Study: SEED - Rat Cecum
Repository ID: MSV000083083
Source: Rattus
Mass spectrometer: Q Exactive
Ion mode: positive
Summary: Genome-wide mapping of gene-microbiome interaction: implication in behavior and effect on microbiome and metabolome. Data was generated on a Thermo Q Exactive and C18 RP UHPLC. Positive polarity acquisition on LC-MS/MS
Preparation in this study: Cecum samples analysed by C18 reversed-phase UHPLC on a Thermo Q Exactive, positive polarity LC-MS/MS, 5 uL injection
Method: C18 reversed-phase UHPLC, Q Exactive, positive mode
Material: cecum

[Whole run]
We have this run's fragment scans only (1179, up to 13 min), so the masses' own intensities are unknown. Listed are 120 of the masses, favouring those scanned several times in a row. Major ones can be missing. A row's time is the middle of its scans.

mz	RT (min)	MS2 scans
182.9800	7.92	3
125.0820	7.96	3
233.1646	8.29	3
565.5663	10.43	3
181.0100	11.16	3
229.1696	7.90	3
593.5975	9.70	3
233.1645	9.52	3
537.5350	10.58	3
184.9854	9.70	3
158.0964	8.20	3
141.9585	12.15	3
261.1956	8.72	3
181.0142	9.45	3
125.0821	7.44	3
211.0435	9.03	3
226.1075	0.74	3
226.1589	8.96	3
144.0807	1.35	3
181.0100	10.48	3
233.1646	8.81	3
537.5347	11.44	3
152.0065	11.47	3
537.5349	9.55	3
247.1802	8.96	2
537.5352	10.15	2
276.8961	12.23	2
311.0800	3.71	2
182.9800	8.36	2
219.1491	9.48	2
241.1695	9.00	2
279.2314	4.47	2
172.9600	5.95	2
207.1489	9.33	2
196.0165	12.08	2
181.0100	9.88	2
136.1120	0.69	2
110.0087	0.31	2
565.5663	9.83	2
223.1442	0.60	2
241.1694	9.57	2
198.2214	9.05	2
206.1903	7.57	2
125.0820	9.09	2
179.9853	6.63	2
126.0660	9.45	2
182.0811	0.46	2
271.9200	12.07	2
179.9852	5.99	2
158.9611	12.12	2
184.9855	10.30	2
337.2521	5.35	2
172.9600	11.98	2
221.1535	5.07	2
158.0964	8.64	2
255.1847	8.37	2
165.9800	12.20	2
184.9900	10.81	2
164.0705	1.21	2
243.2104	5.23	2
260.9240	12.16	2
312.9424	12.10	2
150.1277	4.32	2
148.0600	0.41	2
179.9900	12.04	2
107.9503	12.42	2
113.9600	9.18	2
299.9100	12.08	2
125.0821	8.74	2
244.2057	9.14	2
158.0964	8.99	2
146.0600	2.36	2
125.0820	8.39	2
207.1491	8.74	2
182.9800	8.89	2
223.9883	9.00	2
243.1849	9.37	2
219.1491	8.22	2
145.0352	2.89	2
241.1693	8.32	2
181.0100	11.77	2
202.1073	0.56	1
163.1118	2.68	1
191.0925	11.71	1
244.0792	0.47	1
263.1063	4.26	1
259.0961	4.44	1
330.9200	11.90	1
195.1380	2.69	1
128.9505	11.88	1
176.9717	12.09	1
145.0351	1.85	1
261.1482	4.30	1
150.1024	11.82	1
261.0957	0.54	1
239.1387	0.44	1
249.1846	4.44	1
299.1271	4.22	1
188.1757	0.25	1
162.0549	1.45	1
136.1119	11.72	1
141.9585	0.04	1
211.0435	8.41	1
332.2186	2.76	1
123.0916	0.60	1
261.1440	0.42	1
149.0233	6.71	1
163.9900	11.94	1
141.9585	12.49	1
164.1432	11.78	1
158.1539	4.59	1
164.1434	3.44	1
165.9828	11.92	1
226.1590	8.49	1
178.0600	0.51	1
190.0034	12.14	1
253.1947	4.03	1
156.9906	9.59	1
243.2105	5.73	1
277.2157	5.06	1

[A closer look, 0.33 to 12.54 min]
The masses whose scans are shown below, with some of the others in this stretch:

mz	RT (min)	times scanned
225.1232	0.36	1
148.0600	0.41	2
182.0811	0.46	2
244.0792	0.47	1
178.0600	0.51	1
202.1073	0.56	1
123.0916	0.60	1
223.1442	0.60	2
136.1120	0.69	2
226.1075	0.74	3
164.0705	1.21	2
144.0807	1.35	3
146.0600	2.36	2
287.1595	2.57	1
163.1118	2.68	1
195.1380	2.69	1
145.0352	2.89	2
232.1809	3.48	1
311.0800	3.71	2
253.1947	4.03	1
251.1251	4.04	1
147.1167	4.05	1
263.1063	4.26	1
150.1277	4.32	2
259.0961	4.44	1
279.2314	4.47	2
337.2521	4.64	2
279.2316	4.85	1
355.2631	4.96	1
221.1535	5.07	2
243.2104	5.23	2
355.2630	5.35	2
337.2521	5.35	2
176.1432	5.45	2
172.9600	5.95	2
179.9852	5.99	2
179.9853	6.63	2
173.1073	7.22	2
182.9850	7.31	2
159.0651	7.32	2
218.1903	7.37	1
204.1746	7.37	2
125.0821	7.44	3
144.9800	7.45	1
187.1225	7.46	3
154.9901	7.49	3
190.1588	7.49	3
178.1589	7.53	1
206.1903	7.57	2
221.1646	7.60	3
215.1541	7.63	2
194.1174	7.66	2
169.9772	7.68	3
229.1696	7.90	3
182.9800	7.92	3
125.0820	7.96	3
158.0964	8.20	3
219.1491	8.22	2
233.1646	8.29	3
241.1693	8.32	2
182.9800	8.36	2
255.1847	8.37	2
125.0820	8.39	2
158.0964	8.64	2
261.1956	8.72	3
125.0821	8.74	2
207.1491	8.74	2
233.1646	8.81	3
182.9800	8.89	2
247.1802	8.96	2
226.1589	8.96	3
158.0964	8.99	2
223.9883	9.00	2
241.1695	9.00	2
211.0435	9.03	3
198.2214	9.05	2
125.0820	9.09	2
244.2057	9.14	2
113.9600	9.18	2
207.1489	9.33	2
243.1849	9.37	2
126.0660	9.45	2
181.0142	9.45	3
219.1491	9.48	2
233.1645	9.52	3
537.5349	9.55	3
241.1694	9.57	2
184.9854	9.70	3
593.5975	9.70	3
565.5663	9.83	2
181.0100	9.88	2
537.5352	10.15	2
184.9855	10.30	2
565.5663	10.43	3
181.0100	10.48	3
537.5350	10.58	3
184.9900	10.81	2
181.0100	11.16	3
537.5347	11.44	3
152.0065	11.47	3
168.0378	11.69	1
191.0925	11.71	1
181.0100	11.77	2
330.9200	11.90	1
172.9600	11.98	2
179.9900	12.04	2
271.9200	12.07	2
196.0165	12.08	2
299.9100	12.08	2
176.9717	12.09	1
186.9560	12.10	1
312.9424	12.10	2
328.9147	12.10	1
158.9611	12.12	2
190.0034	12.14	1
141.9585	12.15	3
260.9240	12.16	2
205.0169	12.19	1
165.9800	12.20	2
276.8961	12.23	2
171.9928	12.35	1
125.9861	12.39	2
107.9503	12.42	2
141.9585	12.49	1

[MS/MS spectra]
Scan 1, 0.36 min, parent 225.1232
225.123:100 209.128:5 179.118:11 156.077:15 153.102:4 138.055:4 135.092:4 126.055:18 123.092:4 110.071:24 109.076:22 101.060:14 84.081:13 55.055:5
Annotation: Ion formula C11H17N2O3+; adduct and structure open. (p = 0.99).
Fragment ions: 55.055 C4H7+ | 84.081 C5H10N+ | 101.060 C5H9O2+ | 109.076 C6H9N2+ | 123.092 C7H11N2+ | 126.055 C6H8NO2+ | 135.092 C8H11N2+ | 138.055 C7H8NO2+ | 153.102 C8H13N2O+ | 179.118 C10H15N2O+ | 225.123 C11H17N2O3+ precursor

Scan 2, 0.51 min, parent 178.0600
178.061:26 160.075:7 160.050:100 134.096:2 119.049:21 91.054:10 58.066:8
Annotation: Losses from the precursor: H2O to 160.050. Small ions: 58.066 C3H8N+. Formula: undetermined. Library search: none.

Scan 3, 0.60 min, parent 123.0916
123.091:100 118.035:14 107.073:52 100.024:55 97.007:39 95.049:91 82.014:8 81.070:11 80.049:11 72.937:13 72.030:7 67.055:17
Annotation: Best ion formula, uncertain: C7H11N2+.

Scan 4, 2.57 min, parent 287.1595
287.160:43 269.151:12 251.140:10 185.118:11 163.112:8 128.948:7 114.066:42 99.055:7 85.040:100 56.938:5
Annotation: Ion C13H23N2O5+, likely [M+H]+ of C13H22N2O5; structure open. (p = 0.80).
Possible structures for C13H22N2O5 [M+H]+ (probability): O=C(O)CCCCCCCC(C(=O)O)C1CNC(=O)N1 (in silico) 13% | not listed 87%
Fragment ions: 85.040 C3H5N2O+ | 99.055 C4H7N2O+ | 163.112 C11H15O+ | 185.118 C10H17O3+ | 251.140 C13H19N2O3+ | 287.160 C13H23N2O5+ precursor

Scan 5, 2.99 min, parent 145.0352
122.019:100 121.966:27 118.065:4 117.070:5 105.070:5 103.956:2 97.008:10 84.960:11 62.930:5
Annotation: Formula: undetermined. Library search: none.

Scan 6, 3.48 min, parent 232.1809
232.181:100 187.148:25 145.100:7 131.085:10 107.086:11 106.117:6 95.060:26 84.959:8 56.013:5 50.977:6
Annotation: Best ion formula, uncertain: C14H22N3+. This ion alone may not settle the call.

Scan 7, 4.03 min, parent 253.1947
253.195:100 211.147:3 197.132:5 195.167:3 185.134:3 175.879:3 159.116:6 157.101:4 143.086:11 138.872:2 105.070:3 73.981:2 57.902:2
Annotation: Best ion formula, uncertain: C19H25+. (p = 0.75).
Fragment ions: 105.070 C8H9+ | 143.086 C11H11+ | 157.101 C12H13+ | 159.116 C12H15+ | 197.132 C15H17+ | 211.147 C16H19+ | 253.195 C19H25+ precursor

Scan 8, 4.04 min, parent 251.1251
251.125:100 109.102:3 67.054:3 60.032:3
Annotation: Best ion formula, uncertain: C12H20NaO4+. (p = 0.68).
Possible structures for C12H20O4 [M+Na]+ (probability): [4-(acetyloxymethyl)cyclohexyl]methyl acetate, CC(=O)OCC1CCC(COC(C)=O)CC1 35% | (3-acetyloxy-2,2,4,4-tetramethylcyclobutyl) acetate, CC(=O)OC1C(C)(C)C(OC(C)=O)C1(C)C 7% | not listed 58%
Fragment ions: 67.054 C5H7+ | 109.102 C8H13+ | 251.125 C12H20NaO4+ precursor

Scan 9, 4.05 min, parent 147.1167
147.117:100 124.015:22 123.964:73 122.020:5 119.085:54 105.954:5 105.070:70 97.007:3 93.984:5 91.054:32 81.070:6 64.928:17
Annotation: Best ion formula, uncertain: C11H15+. (p = 0.89).
Fragment ions: 81.070 C6H9+ | 91.054 C7H7+ | 105.070 C8H9+ | 119.085 C9H11+ | 147.117 C11H15+ precursor

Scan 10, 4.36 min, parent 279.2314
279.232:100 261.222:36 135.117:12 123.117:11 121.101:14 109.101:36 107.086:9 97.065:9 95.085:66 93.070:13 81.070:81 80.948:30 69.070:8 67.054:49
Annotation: Ion formula C18H31O2+; adduct and structure open. (p = 1.00). Class: Fatty Acyls.
Fragment ions: 67.054 C5H7+ | 69.070 C5H9+ | 81.070 C6H9+ | 93.070 C7H9+ | 95.085 C7H11+ | 97.065 C6H9O+ | 107.086 C8H11+ | 109.101 C8H13+ | 121.101 C9H13+ | 123.117 C9H15+ | 135.117 C10H15+ | 261.222 C18H29O+ | 279.232 C18H31O2+ precursor

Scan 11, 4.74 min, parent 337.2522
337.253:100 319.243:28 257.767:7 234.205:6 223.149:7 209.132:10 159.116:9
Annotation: Best ion formula, uncertain: C24H33O+. (p = 0.89).
Fragment ions: 159.116 C12H15+ | 209.132 C16H17+ | 223.149 C17H19+ | 319.243 C24H31+ | 337.253 C24H33O+ precursor

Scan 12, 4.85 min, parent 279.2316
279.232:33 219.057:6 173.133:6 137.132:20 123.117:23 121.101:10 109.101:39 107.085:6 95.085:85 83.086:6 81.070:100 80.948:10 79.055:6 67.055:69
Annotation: Ion formula C18H31O2+; adduct and structure open. (p = 1.00). Class: Fatty Acyls.
Fragment ions: 67.055 C5H7+ | 79.055 C6H7+ | 81.070 C6H9+ | 83.086 C6H11+ | 95.085 C7H11+ | 107.085 C8H11+ | 109.101 C8H13+ | 121.101 C9H13+ | 123.117 C9H15+ | 137.132 C10H17+ | 279.232 C18H31O2+ precursor

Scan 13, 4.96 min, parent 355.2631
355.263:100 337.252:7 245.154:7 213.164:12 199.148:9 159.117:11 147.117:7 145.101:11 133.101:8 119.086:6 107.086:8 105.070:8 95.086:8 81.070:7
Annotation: Ion formula C24H35O2+; adduct and structure open. (p = 1.00). Class: Steroids and steroid derivatives.
Fragment ions: 81.070 C6H9+ | 95.086 C7H11+ | 105.070 C8H9+ | 107.086 C8H11+ | 119.086 C9H11+ | 133.101 C10H13+ | 145.101 C11H13+ | 147.117 C11H15+ | 159.117 C12H15+ | 199.148 C15H19+ | 213.164 C16H21+ | 245.154 C16H21O2+ | 337.252 C24H33O+ | 355.263 C24H35O2+ precursor

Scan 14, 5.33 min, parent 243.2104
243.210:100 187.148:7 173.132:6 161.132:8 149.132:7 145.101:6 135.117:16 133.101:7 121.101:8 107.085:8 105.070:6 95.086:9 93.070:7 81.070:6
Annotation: Ion formula C18H27+; adduct and structure open. (p = 1.00).
Fragment ions: 81.070 C6H9+ | 93.070 C7H9+ | 95.086 C7H11+ | 105.070 C8H9+ | 107.085 C8H11+ | 121.101 C9H13+ | 133.101 C10H13+ | 135.117 C10H15+ | 145.101 C11H13+ | 149.132 C11H17+ | 161.132 C12H17+ | 173.132 C13H17+ | 187.148 C14H19+ | 243.210 C18H27+ precursor

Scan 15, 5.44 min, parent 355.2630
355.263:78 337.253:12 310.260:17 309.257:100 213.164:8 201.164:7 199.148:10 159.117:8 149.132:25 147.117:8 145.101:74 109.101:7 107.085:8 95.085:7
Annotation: Ion formula C24H35O2+; adduct and structure open. (p = 1.00). Class: Steroids and steroid derivatives.
Fragment ions: 95.085 C7H11+ | 107.085 C8H11+ | 109.101 C8H13+ | 145.101 C11H13+ | 147.117 C11H15+ | 149.132 C11H17+ | 159.117 C12H15+ | 199.148 C15H19+ | 201.164 C15H21+ | 213.164 C16H21+ | 309.257 C23H33+ | 337.253 C24H33O+ | 355.263 C24H35O2+ precursor

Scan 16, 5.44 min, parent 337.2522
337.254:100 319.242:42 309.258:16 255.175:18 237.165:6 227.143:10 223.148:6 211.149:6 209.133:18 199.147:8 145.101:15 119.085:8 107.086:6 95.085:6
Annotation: Ion formula C24H33O+; adduct and structure open. (p = 0.96).
Fragment ions: 95.085 C7H11+ | 107.086 C8H11+ | 119.085 C9H11+ | 145.101 C11H13+ | 199.147 C15H19+ | 209.133 C16H17+ | 211.149 C16H19+ | 223.148 C17H19+ | 227.143 C16H19O+ | 255.175 C18H23O+ | 309.258 C23H33+ | 319.242 C24H31+ | 337.254 C24H33O+ precursor

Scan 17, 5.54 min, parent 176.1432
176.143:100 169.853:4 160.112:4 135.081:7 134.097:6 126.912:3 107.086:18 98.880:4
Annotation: Ion formula C12H18N+; adduct and structure open. (p = 0.99).
Fragment ions: 107.086 C8H11+ | 134.097 C9H12N+ | 160.112 C11H14N+ | 176.143 C12H18N+ precursor

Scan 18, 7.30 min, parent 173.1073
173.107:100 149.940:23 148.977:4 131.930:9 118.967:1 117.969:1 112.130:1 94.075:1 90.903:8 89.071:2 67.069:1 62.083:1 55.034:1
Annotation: Likely inorganic or metal-containing ion. (p = 0.80)

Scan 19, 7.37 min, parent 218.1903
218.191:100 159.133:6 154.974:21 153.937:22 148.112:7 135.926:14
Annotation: Best ion formula, uncertain: C15H24N+. A better scan would help confirm this.

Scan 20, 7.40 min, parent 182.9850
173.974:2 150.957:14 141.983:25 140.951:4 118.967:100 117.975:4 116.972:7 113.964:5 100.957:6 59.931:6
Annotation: Likely inorganic or metal-containing ion. (p = 0.80)

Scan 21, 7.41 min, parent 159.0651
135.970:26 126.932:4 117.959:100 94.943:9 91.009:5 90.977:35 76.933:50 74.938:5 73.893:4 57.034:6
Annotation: Likely inorganic or metal-containing ion. (p = 0.80)

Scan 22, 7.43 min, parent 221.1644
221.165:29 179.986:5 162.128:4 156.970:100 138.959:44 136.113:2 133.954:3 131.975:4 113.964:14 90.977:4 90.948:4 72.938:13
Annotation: Likely inorganic or metal-containing ion. (p = 0.80)

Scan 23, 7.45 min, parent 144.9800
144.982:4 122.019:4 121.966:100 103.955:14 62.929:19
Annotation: Likely inorganic or metal-containing ion. A better scan would help confirm this. (p = 0.78)

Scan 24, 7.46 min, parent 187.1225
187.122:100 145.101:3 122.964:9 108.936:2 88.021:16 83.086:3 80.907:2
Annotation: Small ions: 145.101 C11H13+, 83.086 C6H11+. Formula: undetermined. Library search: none.

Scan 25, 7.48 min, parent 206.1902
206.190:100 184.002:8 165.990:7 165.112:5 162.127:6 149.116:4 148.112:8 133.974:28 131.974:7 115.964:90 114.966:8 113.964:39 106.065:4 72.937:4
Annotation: Small ions: 148.112 C10H14N+. Formula: undetermined. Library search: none.

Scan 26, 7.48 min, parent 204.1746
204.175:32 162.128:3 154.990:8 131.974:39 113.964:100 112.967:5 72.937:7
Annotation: Ion formula C14H22N+; adduct and structure open. This ion alone may not settle the call. Much of the strong signal is not assigned to this ion.

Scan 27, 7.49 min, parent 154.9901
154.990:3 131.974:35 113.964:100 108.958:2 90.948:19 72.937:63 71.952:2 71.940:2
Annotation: Likely inorganic or metal-containing ion. (p = 0.80)

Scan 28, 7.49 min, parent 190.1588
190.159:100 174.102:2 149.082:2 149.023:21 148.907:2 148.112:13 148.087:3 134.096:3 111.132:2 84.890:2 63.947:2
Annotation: Ion formula C13H20N+; adduct and structure open.

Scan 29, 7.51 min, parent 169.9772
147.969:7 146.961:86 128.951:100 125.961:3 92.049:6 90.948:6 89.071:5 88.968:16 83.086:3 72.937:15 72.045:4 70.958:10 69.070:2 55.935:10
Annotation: Likely inorganic or metal-containing ion. (p = 0.80)

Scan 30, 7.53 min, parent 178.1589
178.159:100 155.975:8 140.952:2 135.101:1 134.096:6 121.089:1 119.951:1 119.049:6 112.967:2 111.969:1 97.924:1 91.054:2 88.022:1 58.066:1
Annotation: Best ion formula, uncertain: C12H20N+.

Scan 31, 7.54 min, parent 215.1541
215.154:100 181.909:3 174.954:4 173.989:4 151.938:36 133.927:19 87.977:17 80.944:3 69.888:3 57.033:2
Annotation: Likely inorganic or metal-containing ion. (p = 0.80)

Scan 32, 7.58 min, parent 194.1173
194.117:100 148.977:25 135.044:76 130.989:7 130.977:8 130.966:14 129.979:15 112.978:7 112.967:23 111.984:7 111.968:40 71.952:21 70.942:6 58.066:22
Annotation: Ion C11H16NO2+, likely [M]+ of C11H16NO2; structure open.

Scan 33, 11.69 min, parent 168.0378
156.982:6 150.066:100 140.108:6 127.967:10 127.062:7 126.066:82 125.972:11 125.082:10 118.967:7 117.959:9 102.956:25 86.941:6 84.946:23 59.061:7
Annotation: Small ions: 59.061 C2H7N2+. Formula: undetermined. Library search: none.

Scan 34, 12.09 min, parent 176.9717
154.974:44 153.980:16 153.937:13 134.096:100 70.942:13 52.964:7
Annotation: Likely inorganic or metal-containing ion. (p = 0.80)

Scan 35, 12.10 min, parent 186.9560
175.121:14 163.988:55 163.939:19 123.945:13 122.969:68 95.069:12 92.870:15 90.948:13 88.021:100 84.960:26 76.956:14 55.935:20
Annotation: Reads as iron adduct ion (FeC4H5NO4+). (p = 0.56)

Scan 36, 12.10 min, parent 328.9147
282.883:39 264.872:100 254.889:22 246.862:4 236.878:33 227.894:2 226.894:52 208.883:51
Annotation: Likely inorganic or metal-containing ion. (p = 0.80)

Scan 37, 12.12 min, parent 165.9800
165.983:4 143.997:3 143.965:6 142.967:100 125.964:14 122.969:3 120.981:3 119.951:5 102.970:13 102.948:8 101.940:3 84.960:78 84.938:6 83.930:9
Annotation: Likely inorganic or metal-containing ion. (p = 0.80)

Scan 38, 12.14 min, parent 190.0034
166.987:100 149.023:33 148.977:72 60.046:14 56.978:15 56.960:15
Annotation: Likely inorganic or metal-containing ion. A better scan would help confirm this. (p = 0.78)

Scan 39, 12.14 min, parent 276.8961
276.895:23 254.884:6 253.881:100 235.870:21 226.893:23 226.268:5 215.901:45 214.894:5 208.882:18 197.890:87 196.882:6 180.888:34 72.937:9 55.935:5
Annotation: Likely inorganic or metal-containing ion. (p = 0.80)

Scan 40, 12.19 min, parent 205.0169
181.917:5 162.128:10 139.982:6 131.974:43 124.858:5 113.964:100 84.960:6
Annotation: Likely inorganic or metal-containing ion. (p = 0.80)

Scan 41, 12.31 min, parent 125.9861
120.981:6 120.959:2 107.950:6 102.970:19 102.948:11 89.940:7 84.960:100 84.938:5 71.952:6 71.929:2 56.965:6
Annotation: Likely inorganic or metal-containing ion. (p = 0.80)

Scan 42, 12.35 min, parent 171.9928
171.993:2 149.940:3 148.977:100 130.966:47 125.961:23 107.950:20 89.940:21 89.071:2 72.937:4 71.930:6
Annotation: Likely inorganic or metal-containing ion. (p = 0.80)

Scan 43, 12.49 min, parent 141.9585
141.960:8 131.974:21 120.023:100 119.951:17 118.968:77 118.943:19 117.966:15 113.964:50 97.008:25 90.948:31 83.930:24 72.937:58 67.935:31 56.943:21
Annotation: Likely inorganic or metal-containing ion. (p = 0.80)

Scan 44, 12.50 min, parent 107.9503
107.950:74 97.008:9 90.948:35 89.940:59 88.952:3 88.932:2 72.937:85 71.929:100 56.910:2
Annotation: Likely inorganic or metal-containing ion. (p = 0.80)

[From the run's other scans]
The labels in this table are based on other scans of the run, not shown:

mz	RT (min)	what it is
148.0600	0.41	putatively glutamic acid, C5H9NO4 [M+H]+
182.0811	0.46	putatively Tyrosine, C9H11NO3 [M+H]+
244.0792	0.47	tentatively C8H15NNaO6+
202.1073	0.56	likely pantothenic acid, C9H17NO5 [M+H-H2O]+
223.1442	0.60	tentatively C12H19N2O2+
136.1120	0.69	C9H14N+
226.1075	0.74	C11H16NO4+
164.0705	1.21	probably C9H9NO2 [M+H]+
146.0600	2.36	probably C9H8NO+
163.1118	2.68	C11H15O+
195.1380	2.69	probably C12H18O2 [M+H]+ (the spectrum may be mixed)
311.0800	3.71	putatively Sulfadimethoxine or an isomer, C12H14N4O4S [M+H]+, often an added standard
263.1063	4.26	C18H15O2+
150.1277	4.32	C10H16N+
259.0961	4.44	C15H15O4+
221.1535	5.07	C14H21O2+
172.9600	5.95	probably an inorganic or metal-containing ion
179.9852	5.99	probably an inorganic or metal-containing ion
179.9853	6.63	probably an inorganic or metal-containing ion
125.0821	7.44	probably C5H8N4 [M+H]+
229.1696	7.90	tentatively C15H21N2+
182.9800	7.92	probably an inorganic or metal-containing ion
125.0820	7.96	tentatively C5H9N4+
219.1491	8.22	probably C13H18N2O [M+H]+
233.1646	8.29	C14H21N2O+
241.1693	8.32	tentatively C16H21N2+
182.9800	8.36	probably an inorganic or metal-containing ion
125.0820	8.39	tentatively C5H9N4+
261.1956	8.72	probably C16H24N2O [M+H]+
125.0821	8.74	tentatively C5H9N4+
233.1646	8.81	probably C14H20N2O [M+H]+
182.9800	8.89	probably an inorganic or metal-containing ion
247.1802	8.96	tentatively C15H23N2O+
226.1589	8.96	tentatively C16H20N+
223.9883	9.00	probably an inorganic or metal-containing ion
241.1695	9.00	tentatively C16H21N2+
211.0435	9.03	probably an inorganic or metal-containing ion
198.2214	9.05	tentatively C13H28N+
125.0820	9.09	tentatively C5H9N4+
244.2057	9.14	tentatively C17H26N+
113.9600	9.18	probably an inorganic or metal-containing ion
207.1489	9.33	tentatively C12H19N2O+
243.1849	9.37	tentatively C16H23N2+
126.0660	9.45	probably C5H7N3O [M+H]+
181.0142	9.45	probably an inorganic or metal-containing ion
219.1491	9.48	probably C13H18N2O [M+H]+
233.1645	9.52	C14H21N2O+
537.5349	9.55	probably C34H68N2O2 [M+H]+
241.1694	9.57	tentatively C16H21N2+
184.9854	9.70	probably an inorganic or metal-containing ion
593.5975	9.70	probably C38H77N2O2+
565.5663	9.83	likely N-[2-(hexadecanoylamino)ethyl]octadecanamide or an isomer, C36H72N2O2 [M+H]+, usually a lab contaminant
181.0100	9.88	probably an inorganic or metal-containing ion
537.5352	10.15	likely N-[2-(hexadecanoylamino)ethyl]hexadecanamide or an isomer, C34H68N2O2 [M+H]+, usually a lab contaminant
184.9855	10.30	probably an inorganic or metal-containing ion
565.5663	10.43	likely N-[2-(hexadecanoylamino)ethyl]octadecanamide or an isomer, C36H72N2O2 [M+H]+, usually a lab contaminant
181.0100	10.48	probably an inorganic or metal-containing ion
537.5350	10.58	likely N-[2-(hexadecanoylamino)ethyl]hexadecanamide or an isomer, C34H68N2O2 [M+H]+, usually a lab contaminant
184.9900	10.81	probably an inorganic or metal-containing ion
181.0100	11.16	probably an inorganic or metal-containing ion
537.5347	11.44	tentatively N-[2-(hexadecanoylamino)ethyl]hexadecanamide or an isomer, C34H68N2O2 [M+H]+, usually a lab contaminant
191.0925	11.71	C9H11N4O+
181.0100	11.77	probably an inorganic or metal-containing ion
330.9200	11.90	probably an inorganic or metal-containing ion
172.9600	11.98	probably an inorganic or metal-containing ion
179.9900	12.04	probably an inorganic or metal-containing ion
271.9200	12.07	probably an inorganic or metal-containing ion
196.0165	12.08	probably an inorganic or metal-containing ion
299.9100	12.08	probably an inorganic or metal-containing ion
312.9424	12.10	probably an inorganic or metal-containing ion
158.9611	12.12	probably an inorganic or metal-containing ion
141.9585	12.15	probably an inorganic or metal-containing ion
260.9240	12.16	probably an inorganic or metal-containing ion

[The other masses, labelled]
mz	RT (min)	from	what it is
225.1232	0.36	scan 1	C11H17N2O3+
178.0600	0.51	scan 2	unassigned
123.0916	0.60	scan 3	tentatively C7H11N2+
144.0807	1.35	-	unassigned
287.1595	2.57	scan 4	probably C13H22N2O5 [M+H]+
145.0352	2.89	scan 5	unassigned
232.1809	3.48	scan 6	tentatively C14H22N3+
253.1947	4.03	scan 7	tentatively C19H25+
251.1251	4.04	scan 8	tentatively C12H20NaO4+
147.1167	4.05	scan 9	tentatively C11H15+
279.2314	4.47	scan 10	C18H31O2+
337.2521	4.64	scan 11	tentatively C24H33O+
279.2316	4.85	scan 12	C18H31O2+
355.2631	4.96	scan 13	C24H35O2+
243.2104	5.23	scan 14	C18H27+
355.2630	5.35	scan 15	C24H35O2+
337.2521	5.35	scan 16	C24H33O+
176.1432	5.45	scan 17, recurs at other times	C12H18N+ (perhaps background, or a peak's tail)
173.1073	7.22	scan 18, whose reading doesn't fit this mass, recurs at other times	unassigned (perhaps background, or a peak's tail)
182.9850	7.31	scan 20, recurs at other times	probably an inorganic or metal-containing ion (perhaps background, or a peak's tail)
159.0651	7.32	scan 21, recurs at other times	probably an inorganic or metal-containing ion (perhaps background, or a peak's tail)
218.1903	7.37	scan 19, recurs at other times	tentatively C15H24N+ (perhaps background, or a peak's tail)
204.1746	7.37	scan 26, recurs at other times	probably C14H22N+ (the spectrum may be mixed) (perhaps background, or a peak's tail)
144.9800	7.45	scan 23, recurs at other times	probably an inorganic or metal-containing ion (perhaps background, or a peak's tail)
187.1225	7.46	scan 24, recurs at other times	unassigned (perhaps background, or a peak's tail)
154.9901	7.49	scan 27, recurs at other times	probably an inorganic or metal-containing ion (perhaps background, or a peak's tail)
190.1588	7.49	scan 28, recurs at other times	probably C13H20N+ (perhaps background, or a peak's tail)
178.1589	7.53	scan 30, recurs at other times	tentatively C12H20N+ (perhaps background, or a peak's tail)
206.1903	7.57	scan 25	unassigned
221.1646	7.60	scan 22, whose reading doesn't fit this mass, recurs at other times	unassigned (perhaps background, or a peak's tail)
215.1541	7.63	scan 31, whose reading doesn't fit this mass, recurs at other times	unassigned (perhaps background, or a peak's tail)
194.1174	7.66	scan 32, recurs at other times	probably C11H16NO2 [M]+ (perhaps background, or a peak's tail)
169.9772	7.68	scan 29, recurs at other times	probably an inorganic or metal-containing ion (perhaps background, or a peak's tail)
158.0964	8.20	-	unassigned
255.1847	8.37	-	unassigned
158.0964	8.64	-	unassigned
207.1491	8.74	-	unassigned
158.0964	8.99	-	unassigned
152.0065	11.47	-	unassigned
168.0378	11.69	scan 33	unassigned
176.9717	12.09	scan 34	probably an inorganic or metal-containing ion
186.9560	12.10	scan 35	probably an iron adduct ion
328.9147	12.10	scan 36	probably an inorganic or metal-containing ion
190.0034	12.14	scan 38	probably an inorganic or metal-containing ion
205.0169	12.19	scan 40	probably an inorganic or metal-containing ion
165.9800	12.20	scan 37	probably an inorganic or metal-containing ion
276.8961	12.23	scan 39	probably an inorganic or metal-containing ion
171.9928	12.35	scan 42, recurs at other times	probably an inorganic or metal-containing ion (perhaps background, or a peak's tail)
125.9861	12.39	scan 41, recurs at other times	probably an inorganic or metal-containing ion (perhaps background, or a peak's tail)
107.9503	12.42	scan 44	probably an inorganic or metal-containing ion
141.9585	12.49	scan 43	probably an inorganic or metal-containing ion